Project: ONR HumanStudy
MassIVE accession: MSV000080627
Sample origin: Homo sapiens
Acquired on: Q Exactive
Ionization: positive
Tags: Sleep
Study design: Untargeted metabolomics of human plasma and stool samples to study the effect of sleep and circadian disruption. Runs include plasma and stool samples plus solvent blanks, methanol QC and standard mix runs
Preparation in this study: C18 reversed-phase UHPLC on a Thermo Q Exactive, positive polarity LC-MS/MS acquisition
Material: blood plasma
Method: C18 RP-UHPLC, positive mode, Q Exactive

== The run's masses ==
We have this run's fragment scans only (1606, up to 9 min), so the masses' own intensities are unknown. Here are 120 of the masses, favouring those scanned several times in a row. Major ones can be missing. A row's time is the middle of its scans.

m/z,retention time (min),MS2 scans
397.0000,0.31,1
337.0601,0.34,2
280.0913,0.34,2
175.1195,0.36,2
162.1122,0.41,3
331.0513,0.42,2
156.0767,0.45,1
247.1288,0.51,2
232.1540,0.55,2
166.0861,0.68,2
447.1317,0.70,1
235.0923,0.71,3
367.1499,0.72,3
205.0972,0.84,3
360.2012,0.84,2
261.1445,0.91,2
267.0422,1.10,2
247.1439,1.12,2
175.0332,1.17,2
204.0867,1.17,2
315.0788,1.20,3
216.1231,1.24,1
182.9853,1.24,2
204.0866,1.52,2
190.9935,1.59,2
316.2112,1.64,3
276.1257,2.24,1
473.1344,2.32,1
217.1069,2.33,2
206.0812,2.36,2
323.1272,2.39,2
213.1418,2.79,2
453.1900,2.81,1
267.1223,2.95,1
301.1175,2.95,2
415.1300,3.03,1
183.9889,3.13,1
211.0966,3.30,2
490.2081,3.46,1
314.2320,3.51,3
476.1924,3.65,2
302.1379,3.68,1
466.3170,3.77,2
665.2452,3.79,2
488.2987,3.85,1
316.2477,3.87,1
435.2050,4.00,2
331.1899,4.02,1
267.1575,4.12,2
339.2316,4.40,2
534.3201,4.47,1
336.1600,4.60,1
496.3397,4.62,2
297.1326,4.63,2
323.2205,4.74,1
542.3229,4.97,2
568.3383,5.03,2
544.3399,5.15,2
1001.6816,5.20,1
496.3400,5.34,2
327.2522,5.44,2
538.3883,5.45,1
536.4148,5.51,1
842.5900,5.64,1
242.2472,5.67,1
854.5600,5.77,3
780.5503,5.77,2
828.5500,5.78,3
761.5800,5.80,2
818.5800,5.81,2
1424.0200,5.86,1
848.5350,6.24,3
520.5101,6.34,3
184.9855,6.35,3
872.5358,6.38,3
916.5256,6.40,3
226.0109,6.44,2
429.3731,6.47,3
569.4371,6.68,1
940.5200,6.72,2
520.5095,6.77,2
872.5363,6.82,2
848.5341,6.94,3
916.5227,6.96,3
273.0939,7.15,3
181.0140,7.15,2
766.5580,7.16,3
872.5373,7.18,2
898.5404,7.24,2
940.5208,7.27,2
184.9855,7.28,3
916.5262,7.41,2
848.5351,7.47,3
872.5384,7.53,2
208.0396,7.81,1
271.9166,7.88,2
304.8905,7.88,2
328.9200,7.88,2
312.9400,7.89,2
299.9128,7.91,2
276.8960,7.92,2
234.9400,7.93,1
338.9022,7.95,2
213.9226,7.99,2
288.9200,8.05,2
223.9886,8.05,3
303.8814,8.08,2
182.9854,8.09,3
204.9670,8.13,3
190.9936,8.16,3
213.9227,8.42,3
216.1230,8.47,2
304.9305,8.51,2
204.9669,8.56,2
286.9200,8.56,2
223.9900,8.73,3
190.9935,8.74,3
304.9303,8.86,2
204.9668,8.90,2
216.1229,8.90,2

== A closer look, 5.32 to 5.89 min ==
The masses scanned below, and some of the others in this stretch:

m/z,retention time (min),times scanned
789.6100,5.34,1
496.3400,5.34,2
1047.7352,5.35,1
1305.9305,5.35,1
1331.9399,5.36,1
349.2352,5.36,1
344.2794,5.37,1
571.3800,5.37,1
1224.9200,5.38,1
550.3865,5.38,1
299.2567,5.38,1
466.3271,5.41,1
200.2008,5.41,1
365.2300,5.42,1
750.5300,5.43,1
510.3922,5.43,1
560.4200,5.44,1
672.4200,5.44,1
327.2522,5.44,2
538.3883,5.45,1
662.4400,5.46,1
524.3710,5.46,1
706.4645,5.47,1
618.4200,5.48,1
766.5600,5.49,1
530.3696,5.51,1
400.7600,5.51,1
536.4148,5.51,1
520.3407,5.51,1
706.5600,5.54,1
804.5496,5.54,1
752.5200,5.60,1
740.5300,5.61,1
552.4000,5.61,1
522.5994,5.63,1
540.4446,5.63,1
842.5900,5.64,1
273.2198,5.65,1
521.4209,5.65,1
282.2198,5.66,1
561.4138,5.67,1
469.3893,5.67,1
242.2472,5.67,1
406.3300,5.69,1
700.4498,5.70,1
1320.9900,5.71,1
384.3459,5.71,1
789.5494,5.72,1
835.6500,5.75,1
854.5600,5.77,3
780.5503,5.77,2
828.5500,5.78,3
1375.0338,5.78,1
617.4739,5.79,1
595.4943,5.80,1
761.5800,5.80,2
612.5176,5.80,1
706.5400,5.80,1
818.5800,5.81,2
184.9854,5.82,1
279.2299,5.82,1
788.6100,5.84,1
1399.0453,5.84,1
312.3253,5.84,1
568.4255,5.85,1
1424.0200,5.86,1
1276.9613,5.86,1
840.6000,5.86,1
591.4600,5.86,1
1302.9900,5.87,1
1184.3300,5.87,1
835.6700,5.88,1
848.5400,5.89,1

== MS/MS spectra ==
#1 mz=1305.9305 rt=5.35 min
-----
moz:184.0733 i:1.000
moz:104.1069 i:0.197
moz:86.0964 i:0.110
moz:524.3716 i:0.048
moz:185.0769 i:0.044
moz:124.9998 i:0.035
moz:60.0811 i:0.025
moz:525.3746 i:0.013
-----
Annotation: Fragments with one fitting formula: 104.1069 C5H14NO+, 86.0964 C5H12N+. Formula: undetermined. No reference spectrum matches.

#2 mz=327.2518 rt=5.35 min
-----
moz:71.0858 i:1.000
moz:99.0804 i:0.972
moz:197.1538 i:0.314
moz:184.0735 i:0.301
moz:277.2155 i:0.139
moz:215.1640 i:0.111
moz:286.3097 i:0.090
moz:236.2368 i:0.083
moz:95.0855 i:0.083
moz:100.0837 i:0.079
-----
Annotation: Fragments with one fitting formula: 95.0855 C7H11+, 71.0858 C5H11+. Ranked ion formulas (unconfirmed): C19H35O4+ 0.45. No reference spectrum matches. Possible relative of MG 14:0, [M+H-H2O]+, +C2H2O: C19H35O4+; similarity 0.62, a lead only.

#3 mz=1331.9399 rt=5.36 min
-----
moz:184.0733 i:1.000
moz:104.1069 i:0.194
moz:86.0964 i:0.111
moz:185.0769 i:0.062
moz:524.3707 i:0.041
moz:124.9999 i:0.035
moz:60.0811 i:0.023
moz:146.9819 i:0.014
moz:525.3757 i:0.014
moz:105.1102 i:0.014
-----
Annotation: Fragments with one fitting formula: 104.1069 C5H14NO+, 86.0964 C5H12N+. Formula: undetermined. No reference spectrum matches.

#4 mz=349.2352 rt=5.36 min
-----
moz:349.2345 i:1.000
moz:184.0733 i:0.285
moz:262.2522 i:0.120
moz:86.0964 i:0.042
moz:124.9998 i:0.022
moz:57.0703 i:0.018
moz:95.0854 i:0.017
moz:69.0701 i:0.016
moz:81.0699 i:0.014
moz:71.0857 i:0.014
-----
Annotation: Fragments with one fitting formula: 95.0854 C7H11+, 86.0964 C5H12N+, 81.0699 C6H9+, 69.0701 C5H9+, 57.0703 C4H9+. Formula: undetermined. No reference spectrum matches.

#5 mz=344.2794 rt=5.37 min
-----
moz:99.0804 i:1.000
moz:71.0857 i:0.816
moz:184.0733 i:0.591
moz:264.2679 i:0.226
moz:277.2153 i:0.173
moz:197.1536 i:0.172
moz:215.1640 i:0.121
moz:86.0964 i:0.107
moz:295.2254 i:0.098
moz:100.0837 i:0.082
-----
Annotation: Fragments with one fitting formula: 86.0964 C5H12N+, 71.0857 C5H11+. Formula: undetermined. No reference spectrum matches.

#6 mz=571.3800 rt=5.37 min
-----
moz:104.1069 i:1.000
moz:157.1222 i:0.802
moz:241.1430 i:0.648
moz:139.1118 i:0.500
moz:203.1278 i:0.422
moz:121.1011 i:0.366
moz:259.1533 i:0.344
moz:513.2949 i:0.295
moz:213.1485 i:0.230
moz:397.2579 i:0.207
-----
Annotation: Fragments with one fitting formula: 121.1011 C9H13+, 104.1069 C5H14NO+. Formula: undetermined. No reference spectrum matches.

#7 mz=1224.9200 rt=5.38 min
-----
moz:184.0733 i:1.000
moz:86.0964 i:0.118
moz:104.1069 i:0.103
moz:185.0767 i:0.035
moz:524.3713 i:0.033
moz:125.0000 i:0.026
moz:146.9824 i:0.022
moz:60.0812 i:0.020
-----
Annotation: Fragments with one fitting formula: 104.1069 C5H14NO+, 86.0964 C5H12N+. Formula: undetermined. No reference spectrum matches.

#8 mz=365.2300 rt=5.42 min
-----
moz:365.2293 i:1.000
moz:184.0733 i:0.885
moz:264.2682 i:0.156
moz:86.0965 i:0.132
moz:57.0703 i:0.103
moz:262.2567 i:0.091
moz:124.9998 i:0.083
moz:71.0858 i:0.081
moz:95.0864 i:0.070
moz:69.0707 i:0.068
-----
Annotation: Fragments with one fitting formula: 95.0864 C7H11+, 86.0965 C5H12N+, 71.0858 C5H11+, 69.0707 C5H9+, 57.0703 C4H9+. Formula: undetermined. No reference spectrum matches.

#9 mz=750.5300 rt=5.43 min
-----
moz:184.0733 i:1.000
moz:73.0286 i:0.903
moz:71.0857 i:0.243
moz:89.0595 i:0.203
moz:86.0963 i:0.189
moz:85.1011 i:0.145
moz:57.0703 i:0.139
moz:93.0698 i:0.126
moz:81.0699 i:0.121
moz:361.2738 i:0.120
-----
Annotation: Fragments with one fitting formula: 93.0698 C7H9+, 89.0595 C4H9O2+, 86.0963 C5H12N+, 85.1011 C6H13+, 81.0699 C6H9+, 73.0286 C3H5O2+, 71.0857 C5H11+, 57.0703 C4H9+. Ranked ion formulas (unconfirmed): C46H72NO7+ 0.10. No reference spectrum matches.

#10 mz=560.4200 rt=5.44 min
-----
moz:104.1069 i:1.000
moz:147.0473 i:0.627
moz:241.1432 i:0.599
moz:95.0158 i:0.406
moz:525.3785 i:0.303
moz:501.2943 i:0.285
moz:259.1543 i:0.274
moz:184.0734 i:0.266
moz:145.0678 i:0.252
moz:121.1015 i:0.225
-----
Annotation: Ion formula probably C30H58NO8+. This scan alone may not settle the call. (p = 0.67).
Peak assignments:
  121.1015 = C9H13+
  241.1432 = C13H21O4+
  259.1543 = C13H23O5+
  525.3785 = C30H53O7+ (H2O + NH3 lost)

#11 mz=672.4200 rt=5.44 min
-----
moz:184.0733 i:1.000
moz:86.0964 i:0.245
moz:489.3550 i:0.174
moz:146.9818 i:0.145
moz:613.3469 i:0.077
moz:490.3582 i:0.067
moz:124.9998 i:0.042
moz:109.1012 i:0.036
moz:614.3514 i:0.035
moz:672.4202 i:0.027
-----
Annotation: Ion formula probably C33H64NNaO9P+. (p = 0.63). Likely class: Glycerophospholipids.
Peak assignments:
  86.0964 = C5H12N+
  146.9818 = C2H5NaO4P+
  613.3469 = C30H55NaO9P+ (C3H9N lost)
  672.4202 = precursor

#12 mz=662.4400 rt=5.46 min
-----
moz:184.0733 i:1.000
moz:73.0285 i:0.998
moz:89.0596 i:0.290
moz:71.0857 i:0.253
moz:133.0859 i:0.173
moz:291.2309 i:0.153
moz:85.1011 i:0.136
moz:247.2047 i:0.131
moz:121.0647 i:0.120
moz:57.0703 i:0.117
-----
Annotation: Fragments with one fitting formula: 89.0596 C4H9O2+, 85.1011 C6H13+, 73.0285 C3H5O2+, 71.0857 C5H11+, 57.0703 C4H9+. Formula: undetermined. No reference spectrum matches.

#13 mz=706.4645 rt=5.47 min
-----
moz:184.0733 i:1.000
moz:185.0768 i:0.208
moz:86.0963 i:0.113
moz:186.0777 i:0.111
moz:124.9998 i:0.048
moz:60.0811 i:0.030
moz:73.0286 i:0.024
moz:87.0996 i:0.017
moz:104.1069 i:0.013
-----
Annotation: Ion formula C36H69NO10P+; adduct and structure open. (p = 0.98). Likely class: Glycerophospholipids.
Peak assignments:
  86.0963 = C5H12N+
  124.9998 = C2H6O4P+
  184.0733 = C5H15NO4P+

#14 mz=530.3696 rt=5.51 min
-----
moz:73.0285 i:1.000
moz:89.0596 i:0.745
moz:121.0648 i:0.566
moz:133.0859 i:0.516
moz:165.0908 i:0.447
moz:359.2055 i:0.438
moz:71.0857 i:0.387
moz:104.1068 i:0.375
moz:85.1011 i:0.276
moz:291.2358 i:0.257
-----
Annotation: Ion formula probably C28H52NO8+. This scan alone may not settle the call. (p = 0.89).
Peak assignments:
  71.0857 = C5H11+
  73.0285 = C3H5O2+
  85.1011 = C6H13+
  121.0648 = C8H9O+
  165.0908 = C10H13O2+
  359.2055 = C18H31O7+

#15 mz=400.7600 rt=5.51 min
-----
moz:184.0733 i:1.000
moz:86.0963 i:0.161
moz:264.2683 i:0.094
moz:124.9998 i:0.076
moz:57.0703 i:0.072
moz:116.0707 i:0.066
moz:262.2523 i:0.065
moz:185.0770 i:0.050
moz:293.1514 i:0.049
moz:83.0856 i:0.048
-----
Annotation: Fragments with one fitting formula: 116.0707 C5H10NO2+, 86.0963 C5H12N+, 57.0703 C4H9+. Formula: undetermined. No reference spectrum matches.

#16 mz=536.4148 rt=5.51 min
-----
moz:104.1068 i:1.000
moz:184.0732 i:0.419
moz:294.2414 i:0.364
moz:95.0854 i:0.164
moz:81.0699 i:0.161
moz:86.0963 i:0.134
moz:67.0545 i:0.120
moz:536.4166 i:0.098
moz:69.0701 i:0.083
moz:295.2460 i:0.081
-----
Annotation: Fragments with one fitting formula: 104.1068 C5H14NO+, 95.0854 C7H11+, 86.0963 C5H12N+, 81.0699 C6H9+, 69.0701 C5H9+, 67.0545 C5H7+. Formula: undetermined. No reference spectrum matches.

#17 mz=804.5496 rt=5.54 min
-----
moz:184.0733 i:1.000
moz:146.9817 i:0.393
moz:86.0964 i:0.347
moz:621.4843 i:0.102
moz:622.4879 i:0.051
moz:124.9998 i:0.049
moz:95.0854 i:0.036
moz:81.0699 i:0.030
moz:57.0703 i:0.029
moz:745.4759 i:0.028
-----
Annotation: Ion formula probably C44H80NNaO8P+. (p = 0.88). Likely class: Glycerophospholipids.
Peak assignments:
  86.0964 = C5H12N+
  146.9817 = C2H5NaO4P+

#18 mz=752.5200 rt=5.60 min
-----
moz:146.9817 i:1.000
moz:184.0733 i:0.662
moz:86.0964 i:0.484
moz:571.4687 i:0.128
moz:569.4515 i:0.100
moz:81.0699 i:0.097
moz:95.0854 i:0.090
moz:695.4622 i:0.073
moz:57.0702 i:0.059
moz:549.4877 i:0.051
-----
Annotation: Likely formula C40H76NO8P ([M+Na]+, ion C40H76NNaO8P+). (p = 0.88). Likely class: Glycerophospholipids.
Peak assignments:
  57.0702 = C4H9+
  81.0699 = C6H9+
  86.0964 = C5H12N+
  95.0854 = C7H11+
  146.9817 = C2H5NaO4P+
  695.4622 = C37H69NaO8P+ (C3H7N lost)

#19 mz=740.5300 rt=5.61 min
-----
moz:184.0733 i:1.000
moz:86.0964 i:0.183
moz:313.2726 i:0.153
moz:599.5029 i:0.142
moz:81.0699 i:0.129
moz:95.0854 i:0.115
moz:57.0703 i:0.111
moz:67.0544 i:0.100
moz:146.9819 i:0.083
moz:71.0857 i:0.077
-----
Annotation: Fragments with one fitting formula: 95.0854 C7H11+, 86.0964 C5H12N+, 81.0699 C6H9+, 71.0857 C5H11+, 67.0544 C5H7+, 57.0703 C4H9+. Ranked ion formulas (unconfirmed): C39H75NNaO10+ 0.10. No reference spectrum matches.

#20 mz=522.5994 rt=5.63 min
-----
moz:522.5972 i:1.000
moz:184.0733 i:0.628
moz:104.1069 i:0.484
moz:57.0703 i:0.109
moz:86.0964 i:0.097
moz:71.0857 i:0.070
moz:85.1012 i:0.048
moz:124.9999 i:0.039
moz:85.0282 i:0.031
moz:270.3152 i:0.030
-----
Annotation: Fragments with one fitting formula: 104.1069 C5H14NO+, 86.0964 C5H12N+, 85.1012 C6H13+, 71.0857 C5H11+, 57.0703 C4H9+. Formula: undetermined. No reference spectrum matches.

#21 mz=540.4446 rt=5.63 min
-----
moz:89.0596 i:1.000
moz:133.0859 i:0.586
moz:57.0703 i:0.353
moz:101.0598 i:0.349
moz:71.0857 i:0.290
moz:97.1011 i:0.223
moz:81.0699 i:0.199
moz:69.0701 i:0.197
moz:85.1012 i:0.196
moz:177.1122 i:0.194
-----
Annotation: Ion formula probably C28H62NO8+. This scan alone may not settle the call. (p = 0.72).
Structure candidates for C28H58O8 [M+NH4]+, most likely first:
  CCCCCCCCCCCCCCOCCOCCOCCOCCOCCOCCOCCO, p=31%
  none of these, p=69%
Peak assignments:
  57.0703 = C4H9+
  69.0701 = C5H9+
  71.0857 = C5H11+
  81.0699 = C6H9+
  85.1012 = C6H13+
  97.1011 = C7H13+
  101.0598 = C5H9O2+

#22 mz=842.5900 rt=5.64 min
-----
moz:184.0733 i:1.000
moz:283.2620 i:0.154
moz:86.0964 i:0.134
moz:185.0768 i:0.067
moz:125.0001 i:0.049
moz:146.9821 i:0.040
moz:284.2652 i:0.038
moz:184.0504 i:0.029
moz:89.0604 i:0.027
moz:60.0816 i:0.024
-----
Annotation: A weak lead: PC 38:4;O2, C46H84NO10P, [M+H]+. (p = 0.66).
Peak assignments:
  86.0964 = C5H12N+
  125.0001 = C2H6O4P+
  184.0733 = C5H15NO4P+
  283.2620 = C18H35O2+

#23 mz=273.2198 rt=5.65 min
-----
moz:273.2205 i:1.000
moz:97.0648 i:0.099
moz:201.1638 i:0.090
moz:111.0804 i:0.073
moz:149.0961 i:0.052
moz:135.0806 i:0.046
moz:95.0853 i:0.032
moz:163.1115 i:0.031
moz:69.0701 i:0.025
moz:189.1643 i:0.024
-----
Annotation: Likely formula C19H28O ([M+H]+, ion C19H29O+). (p = 0.90).
Peak assignments:
  69.0701 = C5H9+
  95.0853 = C7H11+
  97.0648 = C6H9O+
  111.0804 = C7H11O+
  135.0806 = C9H11O+
  149.0961 = C10H13O+
  163.1115 = C11H15O+
  189.1643 = C14H21+ (C5H8O lost)
  201.1638 = C15H21+ (C4H8O lost)
  273.2205 = precursor

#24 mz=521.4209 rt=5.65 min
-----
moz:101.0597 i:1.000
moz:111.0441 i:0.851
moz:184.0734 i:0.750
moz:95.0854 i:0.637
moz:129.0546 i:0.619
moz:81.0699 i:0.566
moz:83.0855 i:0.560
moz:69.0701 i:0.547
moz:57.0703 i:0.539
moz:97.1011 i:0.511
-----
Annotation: Fragments with one fitting formula: 97.1011 C7H13+, 95.0854 C7H11+, 83.0855 C6H11+, 81.0699 C6H9+, 69.0701 C5H9+, 57.0703 C4H9+. Formula: undetermined. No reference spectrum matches.

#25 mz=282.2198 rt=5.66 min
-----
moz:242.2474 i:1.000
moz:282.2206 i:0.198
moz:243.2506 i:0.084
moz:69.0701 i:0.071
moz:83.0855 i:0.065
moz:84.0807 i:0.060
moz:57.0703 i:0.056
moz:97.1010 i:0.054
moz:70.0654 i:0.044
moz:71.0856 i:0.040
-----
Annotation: Fragments with one fitting formula: 97.1010 C7H13+, 84.0807 C5H10N+, 83.0855 C6H11+, 69.0701 C5H9+, 57.0703 C4H9+. Formula: undetermined. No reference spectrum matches.

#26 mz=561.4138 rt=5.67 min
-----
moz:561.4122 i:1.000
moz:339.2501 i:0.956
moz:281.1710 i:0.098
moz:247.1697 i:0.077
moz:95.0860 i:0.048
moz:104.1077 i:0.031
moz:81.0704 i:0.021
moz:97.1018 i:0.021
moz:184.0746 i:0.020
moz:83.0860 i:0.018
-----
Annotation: Ion formula probably C32H58NaO6+. (p = 0.75).
Peak assignments:
  95.0860 = C7H11+
  247.1697 = C16H23O2+
  281.1710 = C14H26NaO4+
  339.2501 = C18H36NaO4+
  561.4122 = precursor

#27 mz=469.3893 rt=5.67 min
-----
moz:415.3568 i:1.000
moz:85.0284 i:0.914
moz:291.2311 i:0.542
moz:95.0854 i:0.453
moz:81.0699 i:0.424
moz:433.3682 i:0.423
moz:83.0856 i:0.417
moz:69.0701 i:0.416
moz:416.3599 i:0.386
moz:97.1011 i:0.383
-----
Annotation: Neutral losses: 2 H2O to 433.3682, 3 H2O to 415.3568. Ranked ion formulas (unconfirmed): C28H53O5+ 0.60. The first would be C28H52O5 as [M+H]+. If C28H53O5+: peaks explained: 433.3682 C28H49O3+, 415.3568 C28H47O2+, 97.1011 C7H13+, 95.0854 C7H11+, 85.0284 C4H5O2+, 83.0856 C6H11+, 81.0699 C6H9+, 69.0701 C5H9+. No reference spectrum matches.

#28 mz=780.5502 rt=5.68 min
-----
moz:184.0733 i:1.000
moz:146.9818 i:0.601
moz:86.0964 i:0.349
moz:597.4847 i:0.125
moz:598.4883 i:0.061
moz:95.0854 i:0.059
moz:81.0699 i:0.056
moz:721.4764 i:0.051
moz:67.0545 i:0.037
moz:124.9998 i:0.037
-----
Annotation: A weak lead: PC 36:5, C44H78NO8P, [M+H]+. (p = 0.68).
Peak assignments:
  81.0699 = C6H9+
  86.0964 = C5H12N+
  95.0854 = C7H11+
  184.0733 = C5H15NO4P+
  721.4764 = C41H70O8P+ (C3H9N lost)

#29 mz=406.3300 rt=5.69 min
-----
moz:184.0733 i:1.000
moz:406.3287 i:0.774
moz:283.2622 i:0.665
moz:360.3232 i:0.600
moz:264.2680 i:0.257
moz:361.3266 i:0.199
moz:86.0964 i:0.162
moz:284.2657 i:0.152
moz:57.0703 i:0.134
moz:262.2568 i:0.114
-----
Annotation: Neutral losses: CH2O2 to 360.3232. Fragments with one fitting formula: 86.0964 C5H12N+, 57.0703 C4H9+. Formula: undetermined. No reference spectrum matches.

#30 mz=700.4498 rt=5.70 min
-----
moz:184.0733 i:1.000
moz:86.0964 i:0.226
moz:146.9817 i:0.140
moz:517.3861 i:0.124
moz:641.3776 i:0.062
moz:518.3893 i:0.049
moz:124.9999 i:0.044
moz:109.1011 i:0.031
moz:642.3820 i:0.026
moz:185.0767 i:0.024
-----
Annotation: Ion formula probably C35H68NNaO9P+. (p = 0.62).
Peak assignments:
  86.0964 = C5H12N+
  146.9817 = C2H5NaO4P+
  641.3776 = C32H59NaO9P+ (C3H9N lost)

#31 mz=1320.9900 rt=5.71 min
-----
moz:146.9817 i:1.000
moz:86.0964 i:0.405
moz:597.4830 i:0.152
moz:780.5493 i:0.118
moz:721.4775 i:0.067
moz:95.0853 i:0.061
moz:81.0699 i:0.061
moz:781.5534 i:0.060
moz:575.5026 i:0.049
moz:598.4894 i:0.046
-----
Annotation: Fragments with one fitting formula: 95.0853 C7H11+, 86.0964 C5H12N+, 81.0699 C6H9+. Formula: undetermined. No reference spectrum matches.

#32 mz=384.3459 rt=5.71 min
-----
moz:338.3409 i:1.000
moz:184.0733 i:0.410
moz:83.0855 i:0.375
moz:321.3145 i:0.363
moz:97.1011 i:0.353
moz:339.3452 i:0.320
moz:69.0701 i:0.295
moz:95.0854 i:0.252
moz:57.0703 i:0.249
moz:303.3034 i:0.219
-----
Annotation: Neutral losses: CH2O2 to 338.3409. Fragments with one fitting formula: 97.1011 C7H13+, 95.0854 C7H11+, 83.0855 C6H11+, 69.0701 C5H9+, 57.0703 C4H9+. Formula: undetermined. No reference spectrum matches.

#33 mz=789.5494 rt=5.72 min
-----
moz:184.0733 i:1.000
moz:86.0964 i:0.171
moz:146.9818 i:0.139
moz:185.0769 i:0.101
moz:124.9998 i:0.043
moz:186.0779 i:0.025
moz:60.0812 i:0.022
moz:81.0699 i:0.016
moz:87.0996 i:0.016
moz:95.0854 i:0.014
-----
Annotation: A weak lead: PS 36:2, C42H78NO10P, [M+H]+. What was isolated is the M+1 isotope of that ion. (p = 0.69)

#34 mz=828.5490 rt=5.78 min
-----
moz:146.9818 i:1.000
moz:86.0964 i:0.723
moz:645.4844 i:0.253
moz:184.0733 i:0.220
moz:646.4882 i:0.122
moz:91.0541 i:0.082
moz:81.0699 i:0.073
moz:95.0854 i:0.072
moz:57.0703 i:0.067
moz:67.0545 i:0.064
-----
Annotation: Likely formula C46H80NO8P ([M+Na]+, ion C46H80NNaO8P+). (p = 0.84). Likely class: Glycerophospholipids.
Peak assignments:
  57.0703 = C4H9+
  67.0545 = C5H7+
  81.0699 = C6H9+
  86.0964 = C5H12N+
  91.0541 = C7H7+
  95.0854 = C7H11+
  146.9818 = C2H5NaO4P+

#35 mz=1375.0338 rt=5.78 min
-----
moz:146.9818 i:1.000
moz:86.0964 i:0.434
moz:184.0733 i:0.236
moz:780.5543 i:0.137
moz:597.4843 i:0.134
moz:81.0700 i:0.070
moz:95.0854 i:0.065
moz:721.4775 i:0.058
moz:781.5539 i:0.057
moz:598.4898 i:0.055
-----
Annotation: Fragments with one fitting formula: 95.0854 C7H11+, 86.0964 C5H12N+, 81.0700 C6H9+. Formula: undetermined. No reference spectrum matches.

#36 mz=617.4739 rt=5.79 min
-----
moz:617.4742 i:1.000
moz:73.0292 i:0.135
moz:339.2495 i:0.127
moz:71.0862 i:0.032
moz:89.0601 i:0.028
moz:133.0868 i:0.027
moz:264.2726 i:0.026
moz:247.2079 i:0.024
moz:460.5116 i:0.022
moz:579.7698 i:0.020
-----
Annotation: Ion formula probably C36H66NaO6+. This scan alone may not settle the call. (p = 0.70).
Peak assignments:
  71.0862 = C5H11+
  73.0292 = C3H5O2+
  339.2495 = C18H36NaO4+
  617.4742 = precursor

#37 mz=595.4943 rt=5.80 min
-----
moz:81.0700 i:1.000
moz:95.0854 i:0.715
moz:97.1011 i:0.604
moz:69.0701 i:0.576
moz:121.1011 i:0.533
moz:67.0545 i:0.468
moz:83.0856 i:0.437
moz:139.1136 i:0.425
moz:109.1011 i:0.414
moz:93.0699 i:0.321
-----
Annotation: Likely formula C36H66O6 ([M+H]+, ion C36H67O6+). This scan alone may not settle the call. (p = 0.75).
Peak assignments:
  67.0545 = C5H7+
  69.0701 = C5H9+
  81.0700 = C6H9+
  83.0856 = C6H11+
  93.0699 = C7H9+
  95.0854 = C7H11+
  97.1011 = C7H13+
  109.1011 = C8H13+
  121.1011 = C9H13+

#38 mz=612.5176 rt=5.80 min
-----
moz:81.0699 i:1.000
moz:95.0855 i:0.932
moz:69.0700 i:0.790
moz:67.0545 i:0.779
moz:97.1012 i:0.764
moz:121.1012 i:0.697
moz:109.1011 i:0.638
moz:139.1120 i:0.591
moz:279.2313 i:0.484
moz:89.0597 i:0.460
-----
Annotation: Comes out with scan 37, and the two masses fit one molecule, C36H66O6, as [M+H]+ there and [M+NH4]+ here. The ion is then C36H70NO6+.
Peak assignments:
  67.0545 = C5H7+
  69.0700 = C5H9+
  81.0699 = C6H9+
  95.0855 = C7H11+
  97.1012 = C7H13+
  109.1011 = C8H13+
  121.1012 = C9H13+
  139.1120 = C9H15O+
  279.2313 = C18H31O2+

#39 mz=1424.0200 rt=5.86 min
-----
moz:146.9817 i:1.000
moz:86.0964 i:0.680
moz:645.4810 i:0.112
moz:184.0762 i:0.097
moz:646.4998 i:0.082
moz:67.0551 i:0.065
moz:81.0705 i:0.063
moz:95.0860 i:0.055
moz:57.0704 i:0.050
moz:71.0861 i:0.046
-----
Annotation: Fragments with one fitting formula: 95.0860 C7H11+, 86.0964 C5H12N+, 81.0705 C6H9+, 67.0551 C5H7+. Formula: undetermined. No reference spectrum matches.

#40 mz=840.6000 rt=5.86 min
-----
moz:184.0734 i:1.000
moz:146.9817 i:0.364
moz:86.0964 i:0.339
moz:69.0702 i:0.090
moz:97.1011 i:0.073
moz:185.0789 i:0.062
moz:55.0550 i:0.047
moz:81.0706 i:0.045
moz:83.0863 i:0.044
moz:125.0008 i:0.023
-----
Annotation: Fragments with one fitting formula: 97.1011 C7H13+, 86.0964 C5H12N+, 69.0702 C5H9+. Formula: undetermined. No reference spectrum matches.

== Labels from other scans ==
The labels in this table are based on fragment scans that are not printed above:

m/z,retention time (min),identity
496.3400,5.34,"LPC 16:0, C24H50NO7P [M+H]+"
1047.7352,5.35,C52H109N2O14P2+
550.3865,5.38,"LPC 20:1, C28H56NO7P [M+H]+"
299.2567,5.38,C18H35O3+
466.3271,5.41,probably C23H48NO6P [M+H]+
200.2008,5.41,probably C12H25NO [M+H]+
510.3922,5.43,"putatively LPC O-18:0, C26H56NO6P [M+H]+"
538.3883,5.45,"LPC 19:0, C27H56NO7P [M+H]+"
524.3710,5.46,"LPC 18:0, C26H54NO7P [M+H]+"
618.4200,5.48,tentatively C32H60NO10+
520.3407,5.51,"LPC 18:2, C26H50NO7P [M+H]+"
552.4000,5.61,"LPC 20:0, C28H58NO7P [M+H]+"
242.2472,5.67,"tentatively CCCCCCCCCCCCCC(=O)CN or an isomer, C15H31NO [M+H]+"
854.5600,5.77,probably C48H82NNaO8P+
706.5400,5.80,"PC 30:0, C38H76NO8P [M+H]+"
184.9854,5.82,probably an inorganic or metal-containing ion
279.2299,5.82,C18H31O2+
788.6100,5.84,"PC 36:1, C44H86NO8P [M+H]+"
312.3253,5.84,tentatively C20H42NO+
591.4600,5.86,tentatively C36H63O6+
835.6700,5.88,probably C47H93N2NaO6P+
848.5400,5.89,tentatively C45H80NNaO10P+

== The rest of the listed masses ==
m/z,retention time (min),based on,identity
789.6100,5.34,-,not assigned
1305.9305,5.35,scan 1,not assigned
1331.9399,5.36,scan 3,not assigned
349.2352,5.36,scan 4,not assigned
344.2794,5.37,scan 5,not assigned
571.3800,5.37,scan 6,not assigned
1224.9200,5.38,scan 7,not assigned
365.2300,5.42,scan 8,not assigned
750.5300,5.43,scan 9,not assigned
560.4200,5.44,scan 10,tentatively C30H58NO8+
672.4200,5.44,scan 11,tentatively C33H64NNaO9P+
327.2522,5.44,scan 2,not assigned
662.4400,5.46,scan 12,not assigned
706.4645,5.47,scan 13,C36H69NO10P+
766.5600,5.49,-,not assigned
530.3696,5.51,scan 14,tentatively C28H52NO8+
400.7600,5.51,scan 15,not assigned
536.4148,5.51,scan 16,not assigned
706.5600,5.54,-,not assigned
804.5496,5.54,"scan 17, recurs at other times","tentatively C44H80NNaO8P+ (perhaps background, or a peak's tail)"
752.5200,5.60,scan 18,probably C40H76NO8P [M+Na]+
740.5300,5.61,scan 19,not assigned
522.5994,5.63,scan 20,not assigned
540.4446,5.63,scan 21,tentatively C28H62NO8+
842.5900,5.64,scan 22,"tentatively PC 38:4;O2, C46H84NO10P [M+H]+"
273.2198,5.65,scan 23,probably C19H28O [M+H]+
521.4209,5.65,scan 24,not assigned
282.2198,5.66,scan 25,not assigned
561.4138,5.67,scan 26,tentatively C32H58NaO6+
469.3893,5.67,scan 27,not assigned
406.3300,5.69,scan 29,not assigned
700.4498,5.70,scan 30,tentatively C35H68NNaO9P+
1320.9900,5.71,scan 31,not assigned
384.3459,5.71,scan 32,not assigned
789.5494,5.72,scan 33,perhaps an isotope peak of C42H79NO10P+
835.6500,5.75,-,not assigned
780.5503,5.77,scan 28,"tentatively PC 36:5, C44H78NO8P [M+H]+"
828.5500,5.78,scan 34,probably C46H80NO8P [M+Na]+
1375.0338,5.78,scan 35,not assigned
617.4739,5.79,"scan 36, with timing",probably [M+Na]+ of the molecule that gives 595.4943 (C36H66O6)
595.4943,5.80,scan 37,probably C36H66O6 [M+H]+
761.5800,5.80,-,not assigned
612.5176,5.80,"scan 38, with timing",probably [M+NH4]+ of the molecule that gives 595.4943 (C36H66O6)
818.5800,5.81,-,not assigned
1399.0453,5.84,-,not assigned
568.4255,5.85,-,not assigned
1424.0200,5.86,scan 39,not assigned
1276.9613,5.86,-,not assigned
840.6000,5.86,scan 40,not assigned
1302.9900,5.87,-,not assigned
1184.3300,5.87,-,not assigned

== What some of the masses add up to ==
- At 5.80 min, 3 masses probably come from one molecule, C36H66O6: 595.4943 [M+H]+, 617.4739 [M+Na]+ and 612.5176 [M+NH4]+.